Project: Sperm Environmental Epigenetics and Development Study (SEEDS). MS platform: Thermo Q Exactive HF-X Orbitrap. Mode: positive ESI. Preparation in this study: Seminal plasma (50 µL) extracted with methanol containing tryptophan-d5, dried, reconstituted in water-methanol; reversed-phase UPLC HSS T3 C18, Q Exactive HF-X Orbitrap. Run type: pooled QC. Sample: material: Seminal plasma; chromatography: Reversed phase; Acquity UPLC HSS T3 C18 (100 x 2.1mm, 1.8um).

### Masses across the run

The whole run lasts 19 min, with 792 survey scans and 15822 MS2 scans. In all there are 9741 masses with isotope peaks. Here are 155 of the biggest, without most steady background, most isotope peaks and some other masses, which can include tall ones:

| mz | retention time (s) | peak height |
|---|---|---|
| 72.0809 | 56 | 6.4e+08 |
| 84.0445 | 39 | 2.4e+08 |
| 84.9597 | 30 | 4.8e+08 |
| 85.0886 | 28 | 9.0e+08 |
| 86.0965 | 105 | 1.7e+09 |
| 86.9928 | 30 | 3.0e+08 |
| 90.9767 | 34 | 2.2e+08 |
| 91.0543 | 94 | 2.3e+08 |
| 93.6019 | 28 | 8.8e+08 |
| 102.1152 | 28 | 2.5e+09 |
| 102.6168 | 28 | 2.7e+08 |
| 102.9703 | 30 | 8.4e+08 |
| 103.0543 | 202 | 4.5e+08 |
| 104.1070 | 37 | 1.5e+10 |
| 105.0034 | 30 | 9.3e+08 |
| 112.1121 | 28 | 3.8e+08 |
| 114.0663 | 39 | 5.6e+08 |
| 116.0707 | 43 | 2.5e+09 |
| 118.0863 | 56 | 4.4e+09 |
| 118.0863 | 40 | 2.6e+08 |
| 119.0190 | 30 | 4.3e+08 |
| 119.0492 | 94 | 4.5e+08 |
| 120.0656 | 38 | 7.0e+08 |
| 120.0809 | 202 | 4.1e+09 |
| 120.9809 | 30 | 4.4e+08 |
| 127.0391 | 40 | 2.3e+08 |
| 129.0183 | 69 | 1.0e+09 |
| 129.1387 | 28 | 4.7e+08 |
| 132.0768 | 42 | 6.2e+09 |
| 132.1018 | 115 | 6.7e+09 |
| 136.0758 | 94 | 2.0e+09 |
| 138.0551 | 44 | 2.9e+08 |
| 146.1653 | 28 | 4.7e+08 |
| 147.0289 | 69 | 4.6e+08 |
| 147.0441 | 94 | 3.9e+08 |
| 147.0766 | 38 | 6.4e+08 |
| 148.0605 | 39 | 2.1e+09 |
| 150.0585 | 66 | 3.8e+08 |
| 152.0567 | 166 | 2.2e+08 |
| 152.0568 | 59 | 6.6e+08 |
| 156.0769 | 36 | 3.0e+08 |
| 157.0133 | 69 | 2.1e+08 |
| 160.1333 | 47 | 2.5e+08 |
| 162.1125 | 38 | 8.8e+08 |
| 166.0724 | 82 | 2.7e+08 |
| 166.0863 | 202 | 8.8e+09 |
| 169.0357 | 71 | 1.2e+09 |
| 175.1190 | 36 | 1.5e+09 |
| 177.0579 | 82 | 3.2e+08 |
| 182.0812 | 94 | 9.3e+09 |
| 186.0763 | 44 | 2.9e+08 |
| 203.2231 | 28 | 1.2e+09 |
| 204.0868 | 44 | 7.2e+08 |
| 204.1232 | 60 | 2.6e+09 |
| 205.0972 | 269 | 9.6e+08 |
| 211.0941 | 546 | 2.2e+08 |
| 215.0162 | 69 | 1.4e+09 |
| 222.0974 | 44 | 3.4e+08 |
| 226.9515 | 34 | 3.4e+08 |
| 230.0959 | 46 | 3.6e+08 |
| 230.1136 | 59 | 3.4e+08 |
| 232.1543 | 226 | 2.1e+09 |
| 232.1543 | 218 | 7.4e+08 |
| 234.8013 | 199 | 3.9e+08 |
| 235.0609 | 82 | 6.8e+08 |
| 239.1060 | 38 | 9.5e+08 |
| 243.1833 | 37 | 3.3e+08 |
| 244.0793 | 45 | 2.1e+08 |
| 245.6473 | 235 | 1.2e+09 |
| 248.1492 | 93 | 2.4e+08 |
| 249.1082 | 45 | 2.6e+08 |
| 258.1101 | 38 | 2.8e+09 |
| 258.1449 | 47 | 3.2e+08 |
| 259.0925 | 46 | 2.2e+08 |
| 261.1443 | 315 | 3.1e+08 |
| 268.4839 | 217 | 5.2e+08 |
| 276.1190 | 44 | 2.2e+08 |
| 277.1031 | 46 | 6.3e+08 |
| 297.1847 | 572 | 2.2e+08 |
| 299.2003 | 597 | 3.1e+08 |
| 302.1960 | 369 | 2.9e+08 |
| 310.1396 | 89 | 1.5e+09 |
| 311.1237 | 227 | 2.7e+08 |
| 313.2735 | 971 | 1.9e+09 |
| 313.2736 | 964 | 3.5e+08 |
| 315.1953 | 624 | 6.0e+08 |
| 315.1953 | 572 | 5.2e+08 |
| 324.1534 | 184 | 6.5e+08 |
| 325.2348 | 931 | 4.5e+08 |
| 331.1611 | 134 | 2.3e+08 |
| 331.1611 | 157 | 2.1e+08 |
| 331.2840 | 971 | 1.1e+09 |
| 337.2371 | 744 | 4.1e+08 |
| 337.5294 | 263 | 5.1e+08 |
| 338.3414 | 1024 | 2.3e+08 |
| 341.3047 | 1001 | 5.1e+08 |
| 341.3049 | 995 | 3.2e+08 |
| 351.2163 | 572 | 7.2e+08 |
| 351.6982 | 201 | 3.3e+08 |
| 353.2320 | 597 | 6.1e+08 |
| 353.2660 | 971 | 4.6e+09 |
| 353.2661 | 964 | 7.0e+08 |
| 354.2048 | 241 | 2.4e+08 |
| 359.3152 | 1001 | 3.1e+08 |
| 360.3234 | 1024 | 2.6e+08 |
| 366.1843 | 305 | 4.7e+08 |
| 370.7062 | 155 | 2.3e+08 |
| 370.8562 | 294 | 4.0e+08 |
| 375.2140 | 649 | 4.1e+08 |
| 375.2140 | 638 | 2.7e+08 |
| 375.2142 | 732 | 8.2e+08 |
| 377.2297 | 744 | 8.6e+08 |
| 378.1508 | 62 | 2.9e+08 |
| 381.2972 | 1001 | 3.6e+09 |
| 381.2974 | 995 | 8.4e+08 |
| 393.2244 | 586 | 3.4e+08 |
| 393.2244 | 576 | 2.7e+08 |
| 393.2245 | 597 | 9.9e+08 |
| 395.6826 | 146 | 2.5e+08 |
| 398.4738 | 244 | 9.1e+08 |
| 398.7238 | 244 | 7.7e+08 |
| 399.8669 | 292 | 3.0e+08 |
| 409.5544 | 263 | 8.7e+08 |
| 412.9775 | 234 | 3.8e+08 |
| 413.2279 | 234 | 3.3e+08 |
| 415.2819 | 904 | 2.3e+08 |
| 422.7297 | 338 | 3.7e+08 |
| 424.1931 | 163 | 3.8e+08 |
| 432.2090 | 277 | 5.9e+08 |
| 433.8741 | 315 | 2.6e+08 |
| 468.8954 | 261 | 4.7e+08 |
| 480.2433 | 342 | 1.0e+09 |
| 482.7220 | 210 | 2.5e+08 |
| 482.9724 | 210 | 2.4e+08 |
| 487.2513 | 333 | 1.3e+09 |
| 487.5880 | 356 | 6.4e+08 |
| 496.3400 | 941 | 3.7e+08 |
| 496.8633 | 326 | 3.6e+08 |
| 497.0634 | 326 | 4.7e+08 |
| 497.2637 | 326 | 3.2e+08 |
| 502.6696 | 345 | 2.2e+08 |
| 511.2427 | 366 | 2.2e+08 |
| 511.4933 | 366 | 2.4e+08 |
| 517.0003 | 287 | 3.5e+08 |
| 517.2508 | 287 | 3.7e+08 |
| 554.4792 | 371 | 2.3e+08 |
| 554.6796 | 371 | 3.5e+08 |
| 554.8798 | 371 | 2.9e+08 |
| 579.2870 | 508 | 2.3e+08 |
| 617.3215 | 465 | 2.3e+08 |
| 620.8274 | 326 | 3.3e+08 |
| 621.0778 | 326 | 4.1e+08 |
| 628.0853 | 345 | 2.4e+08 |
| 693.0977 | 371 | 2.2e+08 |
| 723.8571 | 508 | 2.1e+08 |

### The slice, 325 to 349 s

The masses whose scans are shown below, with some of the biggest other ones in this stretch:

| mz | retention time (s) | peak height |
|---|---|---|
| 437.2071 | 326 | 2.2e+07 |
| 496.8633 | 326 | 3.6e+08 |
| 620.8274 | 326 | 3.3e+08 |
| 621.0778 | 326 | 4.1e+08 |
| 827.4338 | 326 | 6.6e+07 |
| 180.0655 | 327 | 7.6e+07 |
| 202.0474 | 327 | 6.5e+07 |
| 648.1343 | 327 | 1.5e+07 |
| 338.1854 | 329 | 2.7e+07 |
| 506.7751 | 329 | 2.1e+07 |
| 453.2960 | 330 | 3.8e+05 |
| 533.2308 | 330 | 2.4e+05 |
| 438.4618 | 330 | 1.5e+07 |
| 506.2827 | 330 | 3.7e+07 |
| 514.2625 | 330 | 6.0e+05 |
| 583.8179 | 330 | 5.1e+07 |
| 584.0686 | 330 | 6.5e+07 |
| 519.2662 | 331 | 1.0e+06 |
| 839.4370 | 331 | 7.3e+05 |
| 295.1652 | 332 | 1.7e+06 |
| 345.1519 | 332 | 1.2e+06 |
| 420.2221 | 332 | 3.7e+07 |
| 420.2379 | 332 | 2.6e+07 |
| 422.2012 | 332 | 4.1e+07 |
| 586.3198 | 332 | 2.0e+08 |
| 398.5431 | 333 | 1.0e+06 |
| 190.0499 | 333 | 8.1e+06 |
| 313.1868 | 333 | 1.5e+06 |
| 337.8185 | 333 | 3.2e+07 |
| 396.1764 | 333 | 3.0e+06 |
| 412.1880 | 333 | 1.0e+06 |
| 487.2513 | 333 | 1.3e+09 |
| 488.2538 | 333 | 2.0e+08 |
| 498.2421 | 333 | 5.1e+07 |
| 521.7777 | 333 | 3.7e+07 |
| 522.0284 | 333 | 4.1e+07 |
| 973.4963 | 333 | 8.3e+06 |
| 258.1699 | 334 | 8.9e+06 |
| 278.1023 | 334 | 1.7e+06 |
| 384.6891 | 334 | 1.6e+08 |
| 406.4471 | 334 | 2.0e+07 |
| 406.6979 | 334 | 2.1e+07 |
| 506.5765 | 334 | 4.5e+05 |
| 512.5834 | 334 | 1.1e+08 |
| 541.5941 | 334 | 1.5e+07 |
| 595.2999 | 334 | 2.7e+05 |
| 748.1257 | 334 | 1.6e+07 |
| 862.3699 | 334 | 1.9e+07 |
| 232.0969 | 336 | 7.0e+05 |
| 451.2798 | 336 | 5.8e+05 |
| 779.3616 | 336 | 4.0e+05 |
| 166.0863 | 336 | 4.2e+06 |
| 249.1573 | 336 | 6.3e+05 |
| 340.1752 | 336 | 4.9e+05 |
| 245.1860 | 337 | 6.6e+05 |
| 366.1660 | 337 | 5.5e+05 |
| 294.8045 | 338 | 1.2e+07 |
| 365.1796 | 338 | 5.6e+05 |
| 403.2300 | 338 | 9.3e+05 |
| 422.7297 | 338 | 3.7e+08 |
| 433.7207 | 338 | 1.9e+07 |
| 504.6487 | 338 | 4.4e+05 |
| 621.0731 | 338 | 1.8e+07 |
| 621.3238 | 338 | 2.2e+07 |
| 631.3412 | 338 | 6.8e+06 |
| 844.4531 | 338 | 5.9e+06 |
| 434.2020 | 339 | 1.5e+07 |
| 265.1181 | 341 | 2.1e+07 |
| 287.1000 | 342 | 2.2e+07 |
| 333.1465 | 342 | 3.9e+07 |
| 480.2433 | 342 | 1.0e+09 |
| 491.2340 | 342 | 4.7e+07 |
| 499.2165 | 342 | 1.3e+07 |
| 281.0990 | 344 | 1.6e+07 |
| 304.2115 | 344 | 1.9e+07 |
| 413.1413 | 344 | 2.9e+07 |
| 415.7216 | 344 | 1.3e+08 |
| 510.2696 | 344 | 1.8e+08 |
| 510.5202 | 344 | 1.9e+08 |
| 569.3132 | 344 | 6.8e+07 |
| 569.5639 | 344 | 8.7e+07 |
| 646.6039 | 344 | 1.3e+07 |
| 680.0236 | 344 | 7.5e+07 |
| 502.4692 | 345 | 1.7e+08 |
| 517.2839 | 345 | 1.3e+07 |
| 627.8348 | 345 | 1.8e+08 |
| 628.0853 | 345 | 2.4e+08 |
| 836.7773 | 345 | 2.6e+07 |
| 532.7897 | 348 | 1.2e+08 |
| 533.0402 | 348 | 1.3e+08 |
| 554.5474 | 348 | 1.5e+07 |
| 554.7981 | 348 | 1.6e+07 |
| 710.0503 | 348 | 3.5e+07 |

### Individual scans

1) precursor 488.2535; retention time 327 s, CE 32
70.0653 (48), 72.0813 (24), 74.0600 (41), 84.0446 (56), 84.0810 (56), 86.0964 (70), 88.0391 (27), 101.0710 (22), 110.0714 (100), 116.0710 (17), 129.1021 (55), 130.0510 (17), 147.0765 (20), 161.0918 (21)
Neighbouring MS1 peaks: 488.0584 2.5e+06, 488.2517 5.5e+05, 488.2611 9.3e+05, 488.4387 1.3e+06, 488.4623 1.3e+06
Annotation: Ion formula probably C21H38N5O6S+. The call may need more than this one scan. (p = 0.56) The spectrum may be mixed.
Fragment ions:
  70.0653 C4H8N+
  72.0813 C4H10N+
  74.0600 C3H8NO+
  84.0446 C4H6NO+
  84.0810 C5H10N+
  86.0964 C5H12N+
  88.0391 C3H6NO2+
  101.0710 C4H9N2O+
  110.0714 C5H8N3+
  116.0710 C5H10NO2+
  129.1021 C6H13N2O+
  130.0510 C5H8NO3+
  147.0765 C5H11N2O3+
  161.0918 C6H13N2O3+

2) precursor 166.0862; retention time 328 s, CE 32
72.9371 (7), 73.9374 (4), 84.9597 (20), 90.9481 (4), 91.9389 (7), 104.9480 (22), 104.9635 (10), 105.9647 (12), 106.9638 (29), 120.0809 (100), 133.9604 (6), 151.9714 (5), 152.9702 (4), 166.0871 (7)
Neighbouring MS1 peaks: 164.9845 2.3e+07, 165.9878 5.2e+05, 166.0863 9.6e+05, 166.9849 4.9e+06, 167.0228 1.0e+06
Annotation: The ion is C9H12NO2+. (p = 1.00) The spectrum may be mixed.
Fragment ions:
  120.0809 C8H10N+ loss of CH2O2
  166.0871 C9H12NO2+ precursor
Structure candidates, most likely first:
  Cinnamic acid, O=C(O)C=Cc1ccccc1 as [M+NH4]+ (26%)
  Phenylalanine, NC(Cc1ccccc1)C(=O)O as [M+H]+ (10%)
  not listed (64%)

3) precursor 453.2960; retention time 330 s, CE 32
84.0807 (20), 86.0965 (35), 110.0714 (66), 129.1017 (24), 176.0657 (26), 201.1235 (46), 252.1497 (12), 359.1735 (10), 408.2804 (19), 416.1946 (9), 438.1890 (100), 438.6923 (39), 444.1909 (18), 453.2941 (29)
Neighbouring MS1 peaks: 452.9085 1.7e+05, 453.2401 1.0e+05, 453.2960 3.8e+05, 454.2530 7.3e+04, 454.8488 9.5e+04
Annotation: By mass alone: 110.0714 C5H8N3+, 86.0965 C5H12N+, 84.0807 C5H10N+. Formula: undetermined. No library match. The spectrum may be mixed.

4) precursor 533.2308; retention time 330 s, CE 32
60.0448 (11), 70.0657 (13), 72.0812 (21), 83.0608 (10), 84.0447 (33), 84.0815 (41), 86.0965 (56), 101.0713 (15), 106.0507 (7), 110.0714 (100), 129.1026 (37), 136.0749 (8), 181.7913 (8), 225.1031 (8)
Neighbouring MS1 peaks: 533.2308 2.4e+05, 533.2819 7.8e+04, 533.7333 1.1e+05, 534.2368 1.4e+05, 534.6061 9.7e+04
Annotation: By mass alone: 129.1026 C6H13N2O+, 110.0714 C5H8N3+, 101.0713 C4H9N2O+, 86.0965 C5H12N+, 84.0447 C4H6NO+, 83.0608 C4H7N2+, 72.0812 C4H10N+, 70.0657 C4H8N+, 60.0448 C2H6NO+. Formula: undetermined. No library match. The spectrum may be mixed.

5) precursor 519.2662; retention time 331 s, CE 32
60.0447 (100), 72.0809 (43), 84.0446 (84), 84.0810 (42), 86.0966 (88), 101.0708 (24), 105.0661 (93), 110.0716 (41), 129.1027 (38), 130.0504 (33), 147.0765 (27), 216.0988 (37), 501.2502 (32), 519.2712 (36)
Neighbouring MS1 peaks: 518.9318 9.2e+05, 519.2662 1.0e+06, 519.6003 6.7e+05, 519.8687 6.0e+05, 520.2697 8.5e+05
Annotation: By mass alone: 147.0765 C5H11N2O3+, 130.0504 C5H8NO3+, 129.1027 C6H13N2O+, 110.0716 C5H8N3+, 105.0661 C3H9N2O2+, 101.0708 C4H9N2O+, 86.0966 C5H12N+, 84.0810 C5H10N+, 84.0446 C4H6NO+, 72.0809 C4H10N+, 60.0447 C2H6NO+. Formula: undetermined. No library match. The spectrum may be mixed.

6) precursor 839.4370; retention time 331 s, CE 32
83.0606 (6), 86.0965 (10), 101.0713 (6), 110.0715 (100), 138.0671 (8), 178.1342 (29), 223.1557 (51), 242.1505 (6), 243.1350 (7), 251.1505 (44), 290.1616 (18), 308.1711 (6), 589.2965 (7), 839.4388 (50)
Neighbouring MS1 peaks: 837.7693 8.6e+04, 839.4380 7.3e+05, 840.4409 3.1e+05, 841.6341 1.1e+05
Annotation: Ion C35H59N12O12+, likely [M+H]+ of C35H58N12O12; structure open. (p = 0.81).
Fragment ions:
  83.0606 C4H7N2+
  86.0965 C5H12N+
  101.0713 C4H9N2O+
  110.0715 C5H8N3+
  138.0671 C6H8N3O+
  178.1342 C10H16N3+
  223.1557 C11H19N4O+
  242.1505 C11H20N3O3+
  251.1505 C12H19N4O2+
  290.1616 C14H20N5O2+
  839.4388 C35H59N12O12+ precursor

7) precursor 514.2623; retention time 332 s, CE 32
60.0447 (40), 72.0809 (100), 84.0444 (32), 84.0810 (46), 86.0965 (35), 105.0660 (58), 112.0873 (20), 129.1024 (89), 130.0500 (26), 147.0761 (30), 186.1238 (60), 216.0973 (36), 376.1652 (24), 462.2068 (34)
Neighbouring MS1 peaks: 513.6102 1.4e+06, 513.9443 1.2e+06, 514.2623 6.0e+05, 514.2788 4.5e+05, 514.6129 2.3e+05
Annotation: The ion is C21H36N7O8+. Another ion of the same compound would help confirm this. (p = 0.94).
Fragment ions:
  60.0447 C2H6NO+
  72.0809 C4H10N+
  84.0444 C4H6NO+
  84.0810 C5H10N+
  86.0965 C5H12N+
  105.0660 C3H9N2O2+
  112.0873 C5H10N3+
  129.1024 C6H13N2O+
  130.0500 C5H8NO3+
  147.0761 C5H11N2O3+
  186.1238 C8H16N3O2+
  216.0973 C8H14N3O4+

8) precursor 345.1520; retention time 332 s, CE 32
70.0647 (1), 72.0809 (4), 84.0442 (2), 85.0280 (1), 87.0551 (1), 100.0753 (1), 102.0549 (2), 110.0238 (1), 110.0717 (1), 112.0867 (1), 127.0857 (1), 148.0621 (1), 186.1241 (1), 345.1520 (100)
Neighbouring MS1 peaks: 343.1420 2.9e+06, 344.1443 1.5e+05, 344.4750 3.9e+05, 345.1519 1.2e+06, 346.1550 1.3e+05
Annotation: Formula candidates: C12H21N6O6+ 0.63. If right, neutral C12H20N6O6, [M+H]+. Under C12H21N6O6+: fragments: 186.1241 C8H16N3O2+, 148.0621 C6H6N5+, 112.0867 C5H10N3+, 110.0717 C5H8N3+, 110.0238 C5H4NO2+, 102.0549 C4H8NO2+, 100.0753 C5H10NO+, 87.0551 C3H7N2O+, 85.0280 C4H5O2+, 84.0442 C4H6NO+, 72.0809 C4H10N+, 70.0647 C4H8N+. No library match.

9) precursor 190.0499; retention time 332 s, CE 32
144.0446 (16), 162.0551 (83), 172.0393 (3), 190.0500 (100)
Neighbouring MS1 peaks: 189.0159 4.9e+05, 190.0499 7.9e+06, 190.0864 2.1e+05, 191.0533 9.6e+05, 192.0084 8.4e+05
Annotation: [M+H]+ of C10H7NO3, probably Kynurenic acid, O=C(O)c1cc(=O)c2ccccc2[nH]1. (p = 0.78). Likely class: Quinolines and derivatives.
Fragment ions:
  144.0446 C9H6NO+ loss of CH2O2
  162.0551 C9H8NO2+ loss of CO
  190.0500 C10H8NO3+ precursor
Structure candidates for C10H7NO3 [M+H]+, most likely first:
  Kynurenic acid, O=C(O)c1cc(=O)c2ccccc2[nH]1 (78%)
  8-hydroxy-2-quinolinecarboxylic acid, O=C(O)c1ccc2cccc(O)c2n1 (5%)
  not listed (17%)

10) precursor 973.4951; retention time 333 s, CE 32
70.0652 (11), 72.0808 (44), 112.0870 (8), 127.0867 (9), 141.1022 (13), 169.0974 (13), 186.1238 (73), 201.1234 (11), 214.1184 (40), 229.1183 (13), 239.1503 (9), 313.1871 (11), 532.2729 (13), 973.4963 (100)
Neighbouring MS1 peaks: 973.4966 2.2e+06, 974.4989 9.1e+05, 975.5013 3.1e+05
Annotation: Ion C40H69N12O16+, likely [M+H]+ of C40H68N12O16; structure open. (p = 0.93). Likely class: Polypeptides.
Fragment ions:
  70.0652 C4H8N+
  72.0808 C4H10N+
  112.0870 C5H10N3+
  127.0867 C6H11N2O+
  141.1022 C7H13N2O+
  169.0974 C8H13N2O2+
  186.1238 C8H16N3O2+
  201.1234 C9H17N2O3+
  214.1184 C9H16N3O3+
  229.1183 C10H17N2O4+
  239.1503 C11H19N4O2+
  973.4963 C40H69N12O16+ precursor

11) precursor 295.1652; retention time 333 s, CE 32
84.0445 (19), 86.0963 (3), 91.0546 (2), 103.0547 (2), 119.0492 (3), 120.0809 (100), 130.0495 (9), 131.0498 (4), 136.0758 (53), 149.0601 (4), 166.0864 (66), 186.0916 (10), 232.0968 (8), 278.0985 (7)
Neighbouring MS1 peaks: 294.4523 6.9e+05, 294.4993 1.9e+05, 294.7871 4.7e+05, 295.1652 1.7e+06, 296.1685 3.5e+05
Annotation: Ion C15H23N2O4+, likely [M+H]+ of C15H22N2O4; structure open. (p = 0.97).
Fragment ions:
  84.0445 C4H6NO+
  120.0809 C8H10N+
  130.0495 C5H8NO3+
  131.0498 C9H7O+
  136.0758 C8H10NO+
  166.0864 C9H12NO2+
  186.0916 C12H12NO+
  232.0968 C13H14NO3+
Structure candidates for C15H22N2O4 [M+H]+, most likely first:
  H-Tyr-Ile-OH, CCC(C)C(NC(=O)C(N)Cc1ccc(O)cc1)C(=O)O (14%)
  H-Tyr-Leu-OH, CC(C)CC(NC(=O)C(N)Cc1ccc(O)cc1)C(=O)O (13%)
  not listed (73%)

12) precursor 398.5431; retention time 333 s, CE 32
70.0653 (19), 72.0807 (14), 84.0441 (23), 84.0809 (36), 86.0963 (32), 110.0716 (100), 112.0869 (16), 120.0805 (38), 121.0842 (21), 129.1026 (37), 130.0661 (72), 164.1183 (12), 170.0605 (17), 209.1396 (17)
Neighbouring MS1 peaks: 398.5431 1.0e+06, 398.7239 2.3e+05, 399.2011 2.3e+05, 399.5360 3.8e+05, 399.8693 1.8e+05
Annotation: By mass alone: 164.1183 C9H14N3+, 129.1026 C6H13N2O+, 120.0805 C8H10N+, 112.0869 C5H10N3+, 110.0716 C5H8N3+, 86.0963 C5H12N+, 84.0809 C5H10N+, 84.0441 C4H6NO+, 72.0807 C4H10N+, 70.0653 C4H8N+. Formula: undetermined. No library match.

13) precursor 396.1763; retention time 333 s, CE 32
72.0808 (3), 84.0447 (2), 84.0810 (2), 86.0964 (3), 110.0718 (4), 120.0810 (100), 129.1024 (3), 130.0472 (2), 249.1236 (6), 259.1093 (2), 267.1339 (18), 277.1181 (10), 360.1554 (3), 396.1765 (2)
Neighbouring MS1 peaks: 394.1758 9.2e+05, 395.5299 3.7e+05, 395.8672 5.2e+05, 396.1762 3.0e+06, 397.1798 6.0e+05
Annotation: [M+H]+ of C18H25N3O7; a weak lead is Phe-Glu-Thr, CC(O)C(NC(=O)C(CCC(=O)O)NC(=O)C(N)Cc1ccccc1)C(=O)O or something close to it. (p = 0.51).
Fragment ions:
  120.0810 C8H10N+
  249.1236 C13H17N2O3+
  267.1339 C13H19N2O4+
  277.1181 C14H17N2O4+
  396.1765 C18H26N3O7+ precursor

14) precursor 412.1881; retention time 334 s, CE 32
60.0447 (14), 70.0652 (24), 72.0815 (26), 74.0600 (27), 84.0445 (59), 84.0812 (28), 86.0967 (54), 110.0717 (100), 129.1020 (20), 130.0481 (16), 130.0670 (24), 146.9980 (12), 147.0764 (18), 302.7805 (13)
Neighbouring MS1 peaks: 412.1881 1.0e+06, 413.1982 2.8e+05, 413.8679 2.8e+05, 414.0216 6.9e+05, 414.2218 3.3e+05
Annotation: By mass alone: 147.0764 C5H11N2O3+, 129.1020 C6H13N2O+, 110.0717 C5H8N3+, 86.0967 C5H12N+, 84.0812 C5H10N+, 84.0445 C4H6NO+, 74.0600 C3H8NO+, 70.0652 C4H8N+, 60.0447 C2H6NO+. Formula candidates: C17H31N3NaO5S+ 0.13. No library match.

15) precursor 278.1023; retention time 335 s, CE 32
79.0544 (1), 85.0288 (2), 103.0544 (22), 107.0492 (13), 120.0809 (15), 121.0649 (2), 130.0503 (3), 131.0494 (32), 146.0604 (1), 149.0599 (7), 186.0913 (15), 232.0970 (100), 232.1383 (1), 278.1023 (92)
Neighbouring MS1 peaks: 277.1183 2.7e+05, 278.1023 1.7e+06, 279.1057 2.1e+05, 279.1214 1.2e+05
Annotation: Ion C14H16NO5+, likely [M+H]+ of C14H15NO5; structure open. (p = 0.86). Likely class: Carboxylic acids and derivatives.
Fragment ions:
  103.0544 C8H7+
  107.0492 C7H7O+
  120.0809 C8H10N+
  131.0494 C9H7O+
  149.0599 C9H9O2+
  186.0913 C12H12NO+ loss of C2H4O4
  232.0970 C13H14NO3+ loss of CH2O2
  278.1023 C14H16NO5+ precursor
Structure candidates, most likely first:
  O=C(O)C1CCC(=O)N1C(Cc1ccccc1)C(=O)O as [M+H]+ (in silico) (17%)
  2-[[(1R)-1-carboxy-2-phenylethyl]amino]pentanedioic acid, O=C(O)CCC(NC(Cc1ccccc1)C(=O)O)C(=O)O as [M+H-H2O]+ (7%)
  O=C(O)C1CC(=O)N(C(Cc2ccccc2)C(=O)O)C1 as [M+H]+ (5%)
  CC(=CC(=O)O)C(=O)NC(Cc1ccccc1)C(=O)O as [M+H]+ (4%)
  not listed (67%)

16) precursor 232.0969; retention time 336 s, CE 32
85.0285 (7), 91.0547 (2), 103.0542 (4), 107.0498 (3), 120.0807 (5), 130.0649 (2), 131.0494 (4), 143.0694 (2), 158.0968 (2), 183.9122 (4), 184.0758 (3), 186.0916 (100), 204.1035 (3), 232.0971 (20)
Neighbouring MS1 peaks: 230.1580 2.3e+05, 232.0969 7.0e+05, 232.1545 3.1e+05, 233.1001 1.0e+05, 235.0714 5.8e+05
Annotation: The ion is C13H14NO3+. (p = 0.99). Likely class: Carboxylic acids and derivatives.
Fragment ions:
  85.0285 C4H5O2+
  103.0542 C8H7+
  120.0807 C8H10N+
  131.0494 C9H7O+
  186.0916 C12H12NO+ loss of CH2O2
  232.0971 C13H14NO3+ precursor

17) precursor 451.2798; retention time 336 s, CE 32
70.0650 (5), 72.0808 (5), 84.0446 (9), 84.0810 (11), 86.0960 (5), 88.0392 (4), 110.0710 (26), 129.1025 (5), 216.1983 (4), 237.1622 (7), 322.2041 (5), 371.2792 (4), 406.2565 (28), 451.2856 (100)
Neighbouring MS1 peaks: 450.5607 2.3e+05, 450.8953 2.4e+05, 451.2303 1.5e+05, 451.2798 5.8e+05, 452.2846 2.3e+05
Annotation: By mass alone: 129.1025 C6H13N2O+, 110.0710 C5H8N3+, 88.0392 C3H6NO2+, 86.0960 C5H12N+, 84.0810 C5H10N+, 84.0446 C4H6NO+, 72.0808 C4H10N+, 70.0650 C4H8N+. Formula: undetermined. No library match. The spectrum may be mixed.

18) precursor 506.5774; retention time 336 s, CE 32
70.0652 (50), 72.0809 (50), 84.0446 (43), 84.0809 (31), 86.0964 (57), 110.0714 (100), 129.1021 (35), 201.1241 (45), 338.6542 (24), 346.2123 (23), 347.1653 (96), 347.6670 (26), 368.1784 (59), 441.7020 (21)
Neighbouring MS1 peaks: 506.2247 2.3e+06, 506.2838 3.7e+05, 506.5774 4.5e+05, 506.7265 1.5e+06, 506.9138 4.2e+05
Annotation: By mass alone: 129.1021 C6H13N2O+, 110.0714 C5H8N3+, 86.0964 C5H12N+, 84.0809 C5H10N+, 84.0446 C4H6NO+, 72.0809 C4H10N+, 70.0652 C4H8N+. Formula: undetermined. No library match. The spectrum may be mixed.

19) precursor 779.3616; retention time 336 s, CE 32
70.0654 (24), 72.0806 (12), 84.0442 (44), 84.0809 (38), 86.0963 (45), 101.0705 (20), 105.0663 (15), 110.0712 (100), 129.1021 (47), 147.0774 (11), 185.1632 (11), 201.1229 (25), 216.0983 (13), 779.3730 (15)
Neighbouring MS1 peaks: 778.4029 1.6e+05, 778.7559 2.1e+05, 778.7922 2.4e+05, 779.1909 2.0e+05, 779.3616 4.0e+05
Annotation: By mass alone: 129.1021 C6H13N2O+, 110.0712 C5H8N3+, 105.0663 C3H9N2O2+, 101.0705 C4H9N2O+, 86.0963 C5H12N+, 84.0809 C5H10N+, 84.0442 C4H6NO+, 72.0806 C4H10N+, 70.0654 C4H8N+. Formula: undetermined. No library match. The spectrum may be mixed.

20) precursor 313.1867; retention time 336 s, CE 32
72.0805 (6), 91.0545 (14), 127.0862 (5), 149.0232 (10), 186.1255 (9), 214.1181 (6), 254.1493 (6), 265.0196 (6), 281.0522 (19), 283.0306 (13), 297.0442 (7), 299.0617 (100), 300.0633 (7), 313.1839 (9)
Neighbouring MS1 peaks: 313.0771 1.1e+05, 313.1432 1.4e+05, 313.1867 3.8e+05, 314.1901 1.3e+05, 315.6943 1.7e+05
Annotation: Comes out with scan 10, which has this ion among its fragments, so it may be a piece broken off in the ion source. Going by this scan only: By mass alone: 91.0545 C7H7+, 72.0805 C4H10N+. Formula: undetermined. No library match.

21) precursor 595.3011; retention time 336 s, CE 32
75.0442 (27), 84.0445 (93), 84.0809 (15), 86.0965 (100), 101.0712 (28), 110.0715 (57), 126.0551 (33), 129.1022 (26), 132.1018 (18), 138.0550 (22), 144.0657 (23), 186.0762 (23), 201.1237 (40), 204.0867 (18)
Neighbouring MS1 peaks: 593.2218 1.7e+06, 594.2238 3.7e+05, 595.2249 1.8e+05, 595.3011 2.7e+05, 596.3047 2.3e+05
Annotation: By mass alone: 144.0657 C6H10NO3+, 138.0550 C7H8NO2+, 132.1018 C6H14NO2+, 129.1022 C6H13N2O+, 126.0551 C6H8NO2+, 110.0715 C5H8N3+, 101.0712 C4H9N2O+, 86.0965 C5H12N+, 84.0809 C5H10N+, 84.0445 C4H6NO+, 75.0442 C3H7O2+. Formula: undetermined. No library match.

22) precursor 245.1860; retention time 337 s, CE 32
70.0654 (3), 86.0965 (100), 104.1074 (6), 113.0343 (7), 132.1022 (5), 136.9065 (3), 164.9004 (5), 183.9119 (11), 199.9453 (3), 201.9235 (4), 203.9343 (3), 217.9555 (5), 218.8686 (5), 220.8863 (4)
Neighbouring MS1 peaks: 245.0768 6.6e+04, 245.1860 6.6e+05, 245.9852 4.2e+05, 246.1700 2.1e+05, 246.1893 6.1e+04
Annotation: Ion C12H25N2O3+, likely [M+H]+ of C12H24N2O3; structure open. (p = 0.81). Likely class: Carboxylic acids and derivatives. A better scan would help confirm this.
Fragment ions:
  86.0965 C5H12N+
  104.1074 C5H14NO+
  113.0343 C4H5N2O2+
  132.1022 C6H14NO2+
Structure candidates for C12H24N2O3 [M+H]+, most likely first:
  Leucylleucine, CC(C)CC(N)C(=O)NC(CC(C)C)C(=O)O (25%)
  H-Leu-Ile-OH, CCC(C)C(NC(=O)C(N)CC(C)C)C(=O)O (6%)
  not listed (69%)

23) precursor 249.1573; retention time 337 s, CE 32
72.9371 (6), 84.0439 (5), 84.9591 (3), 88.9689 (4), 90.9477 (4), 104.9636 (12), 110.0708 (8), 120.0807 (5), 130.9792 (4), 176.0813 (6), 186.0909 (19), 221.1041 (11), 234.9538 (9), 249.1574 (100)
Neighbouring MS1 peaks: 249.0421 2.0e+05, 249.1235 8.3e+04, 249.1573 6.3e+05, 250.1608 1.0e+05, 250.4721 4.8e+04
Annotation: By mass alone: 84.0439 C4H6NO+. Formula: undetermined. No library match.

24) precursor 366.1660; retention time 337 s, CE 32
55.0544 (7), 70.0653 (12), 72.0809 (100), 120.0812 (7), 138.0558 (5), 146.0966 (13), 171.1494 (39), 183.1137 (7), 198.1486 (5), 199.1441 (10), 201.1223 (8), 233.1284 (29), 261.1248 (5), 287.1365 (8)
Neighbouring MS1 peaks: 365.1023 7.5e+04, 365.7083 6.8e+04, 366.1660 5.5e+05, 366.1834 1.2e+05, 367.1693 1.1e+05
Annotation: Ion C17H24N3O6+, likely [M+H]+ of C17H23N3O6; structure open. A better scan would help confirm this. (p = 0.88).
Fragment ions:
  55.0544 C4H7+
  70.0653 C4H8N+
  72.0809 C4H10N+
  120.0812 C8H10N+
  138.0558 C7H8NO2+
  146.0966 C10H12N+
  171.1494 C9H19N2O+
  183.1137 C9H15N2O2+
  198.1486 C11H20NO2+
  199.1441 C10H19N2O2+
  233.1284 C13H17N2O2+

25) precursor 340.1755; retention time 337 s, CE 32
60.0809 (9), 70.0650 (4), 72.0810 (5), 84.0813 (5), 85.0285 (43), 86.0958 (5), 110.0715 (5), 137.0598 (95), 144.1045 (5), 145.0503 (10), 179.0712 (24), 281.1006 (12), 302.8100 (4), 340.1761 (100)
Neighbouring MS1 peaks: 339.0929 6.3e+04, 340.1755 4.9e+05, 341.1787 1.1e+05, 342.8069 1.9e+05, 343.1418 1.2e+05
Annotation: The ion is C17H26NO6+. (p = 0.99). Likely class: Fatty Acyls.
Fragment ions:
  60.0809 C3H10N+
  72.0810 C4H10N+
  84.0813 C5H10N+
  85.0285 C4H5O2+
  86.0958 C5H12N+
  137.0598 C8H9O2+
  145.0503 C6H9O4+
  179.0712 C10H11O3+
  340.1761 C17H26NO6+ precursor

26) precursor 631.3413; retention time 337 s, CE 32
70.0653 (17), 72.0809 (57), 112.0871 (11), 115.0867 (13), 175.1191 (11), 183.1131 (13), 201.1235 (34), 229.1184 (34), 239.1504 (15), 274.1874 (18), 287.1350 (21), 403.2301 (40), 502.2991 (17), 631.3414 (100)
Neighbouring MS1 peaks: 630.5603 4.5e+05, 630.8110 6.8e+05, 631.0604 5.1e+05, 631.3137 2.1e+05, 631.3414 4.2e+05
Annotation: Ion C26H47N8O10+, likely [M+H]+ of C26H46N8O10; structure open. (p = 1.00).
Fragment ions:
  70.0653 C4H8N+
  72.0809 C4H10N+
  112.0871 C5H10N3+
  115.0867 C5H11N2O+
  175.1191 C6H15N4O2+
  183.1131 C9H15N2O2+
  201.1235 C9H17N2O3+
  229.1184 C10H17N2O4+
  239.1504 C11H19N4O2+
  274.1874 C11H24N5O3+
  502.2991 C21H40N7O7+
  631.3414 C26H47N8O10+ precursor
Structure candidates for C26H46N8O10 [M+H]+, most likely first:
  CC(C)C(NC(=O)C(N)CCC(=O)O)C(=O)NC(C(=O)NC(CCCNC(=N)N)C(=O)NC(CCC(=O)O)C(=O)O)C(C)C (in silico) (11%)
  not listed (89%)

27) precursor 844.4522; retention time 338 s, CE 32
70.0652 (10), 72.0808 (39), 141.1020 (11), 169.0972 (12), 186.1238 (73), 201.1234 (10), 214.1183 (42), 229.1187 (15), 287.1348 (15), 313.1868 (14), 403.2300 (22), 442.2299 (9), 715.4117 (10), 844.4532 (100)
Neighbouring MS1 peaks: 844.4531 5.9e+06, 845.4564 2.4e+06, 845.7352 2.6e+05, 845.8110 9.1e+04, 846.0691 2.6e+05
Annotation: Ion C35H62N11O13+, likely [M+H]+ of C35H61N11O13; structure open. (p = 0.93).
Fragment ions:
  70.0652 C4H8N+
  72.0808 C4H10N+
  141.1020 C7H13N2O+
  169.0972 C8H13N2O2+
  186.1238 C8H16N3O2+
  201.1234 C9H17N2O3+
  214.1183 C9H16N3O3+
  229.1187 C10H17N2O4+
  844.4532 C35H62N11O13+ precursor
Structure candidates for C35H61N11O13 [M+H]+, most likely first:
  CC(C)C(NC(=O)C(N)CC(N)=O)C(=O)NC(C(=O)NC(CCC(=O)O)C(=O)NC(C(=O)NC(CCCNC(=N)N)C(=O)NC(CCC(=O)O)C(=O)O)C(C)C)C(C)C (in silico) (13%)
  not listed (87%)

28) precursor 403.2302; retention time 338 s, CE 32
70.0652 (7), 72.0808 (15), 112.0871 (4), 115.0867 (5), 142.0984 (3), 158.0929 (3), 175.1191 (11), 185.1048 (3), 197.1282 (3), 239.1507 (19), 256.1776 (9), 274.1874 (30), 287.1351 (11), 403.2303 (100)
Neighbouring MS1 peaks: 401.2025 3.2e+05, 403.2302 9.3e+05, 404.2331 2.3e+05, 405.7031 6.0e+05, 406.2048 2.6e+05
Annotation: Appears at about the same time as scan 27, which has this ion among its fragments, so it may be a piece formed before the scan. Without that clue: [M+H]+ of C16H30N6O6; a weak lead is Val-Arg-Glu, CC(C)C(N)C(=O)NC(CCCN=C(N)N)C(=O)NC(CCC(=O)O)C(=O)O or something close to it. (p = 0.52). Likely class: Polypeptides.
Fragment ions:
  70.0652 C4H8N+
  72.0808 C4H10N+
  112.0871 C5H10N3+
  115.0867 C5H11N2O+
  142.0984 C6H12N3O+
  158.0929 C6H12N3O2+
  175.1191 C6H15N4O2+
  197.1282 C10H17N2O2+
  239.1507 C11H19N4O2+
  256.1776 C11H22N5O2+
  274.1874 C11H24N5O3+
  287.1351 C11H19N4O5+
  403.2303 C16H31N6O6+ precursor
Structure candidates for C16H30N6O6 [M+H]+, most likely first:
  Val-Arg-Glu, CC(C)C(N)C(=O)NC(CCCN=C(N)N)C(=O)NC(CCC(=O)O)C(=O)O (22%)
  not listed (78%)

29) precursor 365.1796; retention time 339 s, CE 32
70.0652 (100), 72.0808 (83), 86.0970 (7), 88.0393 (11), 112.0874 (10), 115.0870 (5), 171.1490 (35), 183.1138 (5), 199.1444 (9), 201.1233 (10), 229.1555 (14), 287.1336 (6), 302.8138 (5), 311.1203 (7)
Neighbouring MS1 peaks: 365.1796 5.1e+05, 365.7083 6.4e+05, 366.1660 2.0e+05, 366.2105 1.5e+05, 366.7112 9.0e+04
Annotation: The ion is C15H26N4NaO5+. Another ion of the same compound would help confirm this. (p = 0.97).
Fragment ions:
  70.0652 C4H8N+
  72.0808 C4H10N+
  86.0970 C5H12N+
  88.0393 C3H6NO2+
  112.0874 C5H10N3+
  115.0870 C5H11N2O+
  171.1490 C9H19N2O+
  199.1444 C10H19N2O2+
  201.1233 C9H17N2O3+
  287.1336 C9H20N4NaO5+ loss of C6H6

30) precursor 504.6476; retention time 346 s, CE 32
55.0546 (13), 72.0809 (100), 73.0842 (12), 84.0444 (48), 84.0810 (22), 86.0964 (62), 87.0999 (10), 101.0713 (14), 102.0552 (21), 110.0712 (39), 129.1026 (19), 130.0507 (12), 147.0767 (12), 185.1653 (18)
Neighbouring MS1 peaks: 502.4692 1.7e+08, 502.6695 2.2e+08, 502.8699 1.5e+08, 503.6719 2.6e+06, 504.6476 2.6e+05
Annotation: By mass alone: 147.0767 C5H11N2O3+, 129.1026 C6H13N2O+, 110.0712 C5H8N3+, 102.0552 C4H8NO2+, 101.0713 C4H9N2O+, 86.0964 C5H12N+, 84.0810 C5H10N+, 84.0444 C4H6NO+, 72.0809 C4H10N+, 55.0546 C4H7+. Formula: undetermined. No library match. The spectrum may be mixed.

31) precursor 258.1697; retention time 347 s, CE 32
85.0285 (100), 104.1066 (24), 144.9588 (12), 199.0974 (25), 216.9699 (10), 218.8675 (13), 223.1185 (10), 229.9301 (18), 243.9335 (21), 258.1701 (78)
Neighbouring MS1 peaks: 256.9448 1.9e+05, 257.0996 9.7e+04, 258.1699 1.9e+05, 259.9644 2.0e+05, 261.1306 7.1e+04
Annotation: Tentatively the lipid CAR 6:1 (C13H23NO4, [M+H]+). A better scan would help confirm this. (p = 0.60).
Fragment ions:
  85.0285 C4H5O2+
  104.1066 C5H14NO+
  199.0974 C10H15O4+ loss of C3H9N
  258.1701 C13H24NO4+ precursor

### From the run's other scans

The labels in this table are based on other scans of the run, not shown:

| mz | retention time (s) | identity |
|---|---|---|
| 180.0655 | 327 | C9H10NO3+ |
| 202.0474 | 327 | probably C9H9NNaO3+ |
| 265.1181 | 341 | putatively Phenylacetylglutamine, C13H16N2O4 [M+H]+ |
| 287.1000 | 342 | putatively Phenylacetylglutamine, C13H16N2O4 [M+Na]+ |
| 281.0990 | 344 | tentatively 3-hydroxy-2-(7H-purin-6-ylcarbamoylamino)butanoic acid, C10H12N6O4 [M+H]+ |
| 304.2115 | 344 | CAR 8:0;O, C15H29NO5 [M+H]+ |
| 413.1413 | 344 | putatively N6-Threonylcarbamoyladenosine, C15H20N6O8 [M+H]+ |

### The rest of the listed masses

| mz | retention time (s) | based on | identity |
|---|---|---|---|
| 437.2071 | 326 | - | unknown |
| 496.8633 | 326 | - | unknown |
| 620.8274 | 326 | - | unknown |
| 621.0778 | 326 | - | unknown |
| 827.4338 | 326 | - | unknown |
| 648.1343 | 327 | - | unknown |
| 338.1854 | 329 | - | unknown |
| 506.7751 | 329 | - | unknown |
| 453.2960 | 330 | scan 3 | unknown |
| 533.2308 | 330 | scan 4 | unknown |
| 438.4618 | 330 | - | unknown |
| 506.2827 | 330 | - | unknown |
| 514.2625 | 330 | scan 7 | probably C21H36N7O8+ |
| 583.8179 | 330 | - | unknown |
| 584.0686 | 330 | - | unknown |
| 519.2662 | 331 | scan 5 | unknown |
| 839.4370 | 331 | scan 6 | probably C35H58N12O12 [M+H]+ |
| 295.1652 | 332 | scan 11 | probably C15H22N2O4 [M+H]+ |
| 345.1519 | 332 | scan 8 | unknown |
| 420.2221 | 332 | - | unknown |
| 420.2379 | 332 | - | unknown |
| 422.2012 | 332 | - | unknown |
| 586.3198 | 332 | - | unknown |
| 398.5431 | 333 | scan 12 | unknown |
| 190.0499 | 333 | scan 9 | likely Kynurenic acid, C10H7NO3 [M+H]+ |
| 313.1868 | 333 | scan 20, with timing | probably an in-source fragment of the molecule that gives 973.4963 (C40H68N12O16) |
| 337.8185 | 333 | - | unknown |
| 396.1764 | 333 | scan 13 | tentatively Phe-Glu-Thr or an isomer, C18H25N3O7 [M+H]+ |
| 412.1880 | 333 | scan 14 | unknown |
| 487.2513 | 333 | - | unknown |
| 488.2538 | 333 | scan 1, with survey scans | probably an isotope peak of 487.2513, and not the ion that its scan alone suggests |
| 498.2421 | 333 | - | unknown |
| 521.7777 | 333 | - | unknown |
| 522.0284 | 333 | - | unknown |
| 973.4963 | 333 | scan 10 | probably C40H68N12O16 [M+H]+ |
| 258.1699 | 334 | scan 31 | tentatively CAR 6:1, C13H23NO4 [M+H]+ |
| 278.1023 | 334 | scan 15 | probably C14H15NO5 [M+H]+ |
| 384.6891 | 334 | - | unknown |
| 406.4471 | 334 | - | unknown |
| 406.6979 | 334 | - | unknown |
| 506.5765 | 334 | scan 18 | unknown |
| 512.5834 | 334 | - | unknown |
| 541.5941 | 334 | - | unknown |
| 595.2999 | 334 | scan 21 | unknown |
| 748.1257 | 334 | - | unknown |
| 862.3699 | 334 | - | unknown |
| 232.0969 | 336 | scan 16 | C13H14NO3+ |
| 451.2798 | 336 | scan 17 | unknown |
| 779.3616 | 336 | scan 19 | unknown |
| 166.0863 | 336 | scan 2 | C9H12NO2+ (the spectrum may be mixed) |
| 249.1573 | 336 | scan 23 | unknown |
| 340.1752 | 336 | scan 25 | C17H26NO6+ |
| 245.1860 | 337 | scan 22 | probably C12H24N2O3 [M+H]+ |
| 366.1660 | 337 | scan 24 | probably C17H23N3O6 [M+H]+ |
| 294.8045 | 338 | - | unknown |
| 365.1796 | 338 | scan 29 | probably C15H26N4NaO5+ |
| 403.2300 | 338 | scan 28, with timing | tentatively Val-Arg-Glu or an isomer, C16H30N6O6 [M+H]+, though it may just be an in-source fragment of the molecule that gives 844.4531 (C35H61N11O13) |
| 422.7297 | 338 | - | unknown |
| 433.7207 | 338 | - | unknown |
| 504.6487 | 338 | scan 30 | unknown |
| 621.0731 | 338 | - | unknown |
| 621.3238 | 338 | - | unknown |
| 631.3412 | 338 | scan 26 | probably C26H46N8O10 [M+H]+ |
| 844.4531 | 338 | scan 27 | probably C35H61N11O13 [M+H]+ |
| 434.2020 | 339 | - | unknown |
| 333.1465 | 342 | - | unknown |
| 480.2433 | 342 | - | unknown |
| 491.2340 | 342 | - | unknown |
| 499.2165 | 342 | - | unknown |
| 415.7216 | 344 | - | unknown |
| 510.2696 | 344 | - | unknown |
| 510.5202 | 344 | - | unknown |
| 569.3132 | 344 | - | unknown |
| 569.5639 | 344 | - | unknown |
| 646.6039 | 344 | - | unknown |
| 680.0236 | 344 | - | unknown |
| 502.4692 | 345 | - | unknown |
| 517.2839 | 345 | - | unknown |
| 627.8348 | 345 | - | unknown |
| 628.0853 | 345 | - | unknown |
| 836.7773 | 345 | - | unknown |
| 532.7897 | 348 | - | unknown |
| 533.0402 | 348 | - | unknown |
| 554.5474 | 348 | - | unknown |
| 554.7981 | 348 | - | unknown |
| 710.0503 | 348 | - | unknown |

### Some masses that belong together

- At 333 s, 2 masses probably come from one molecule, C40H68N12O16: 973.4963 [M+H]+ and 313.1868 fragment.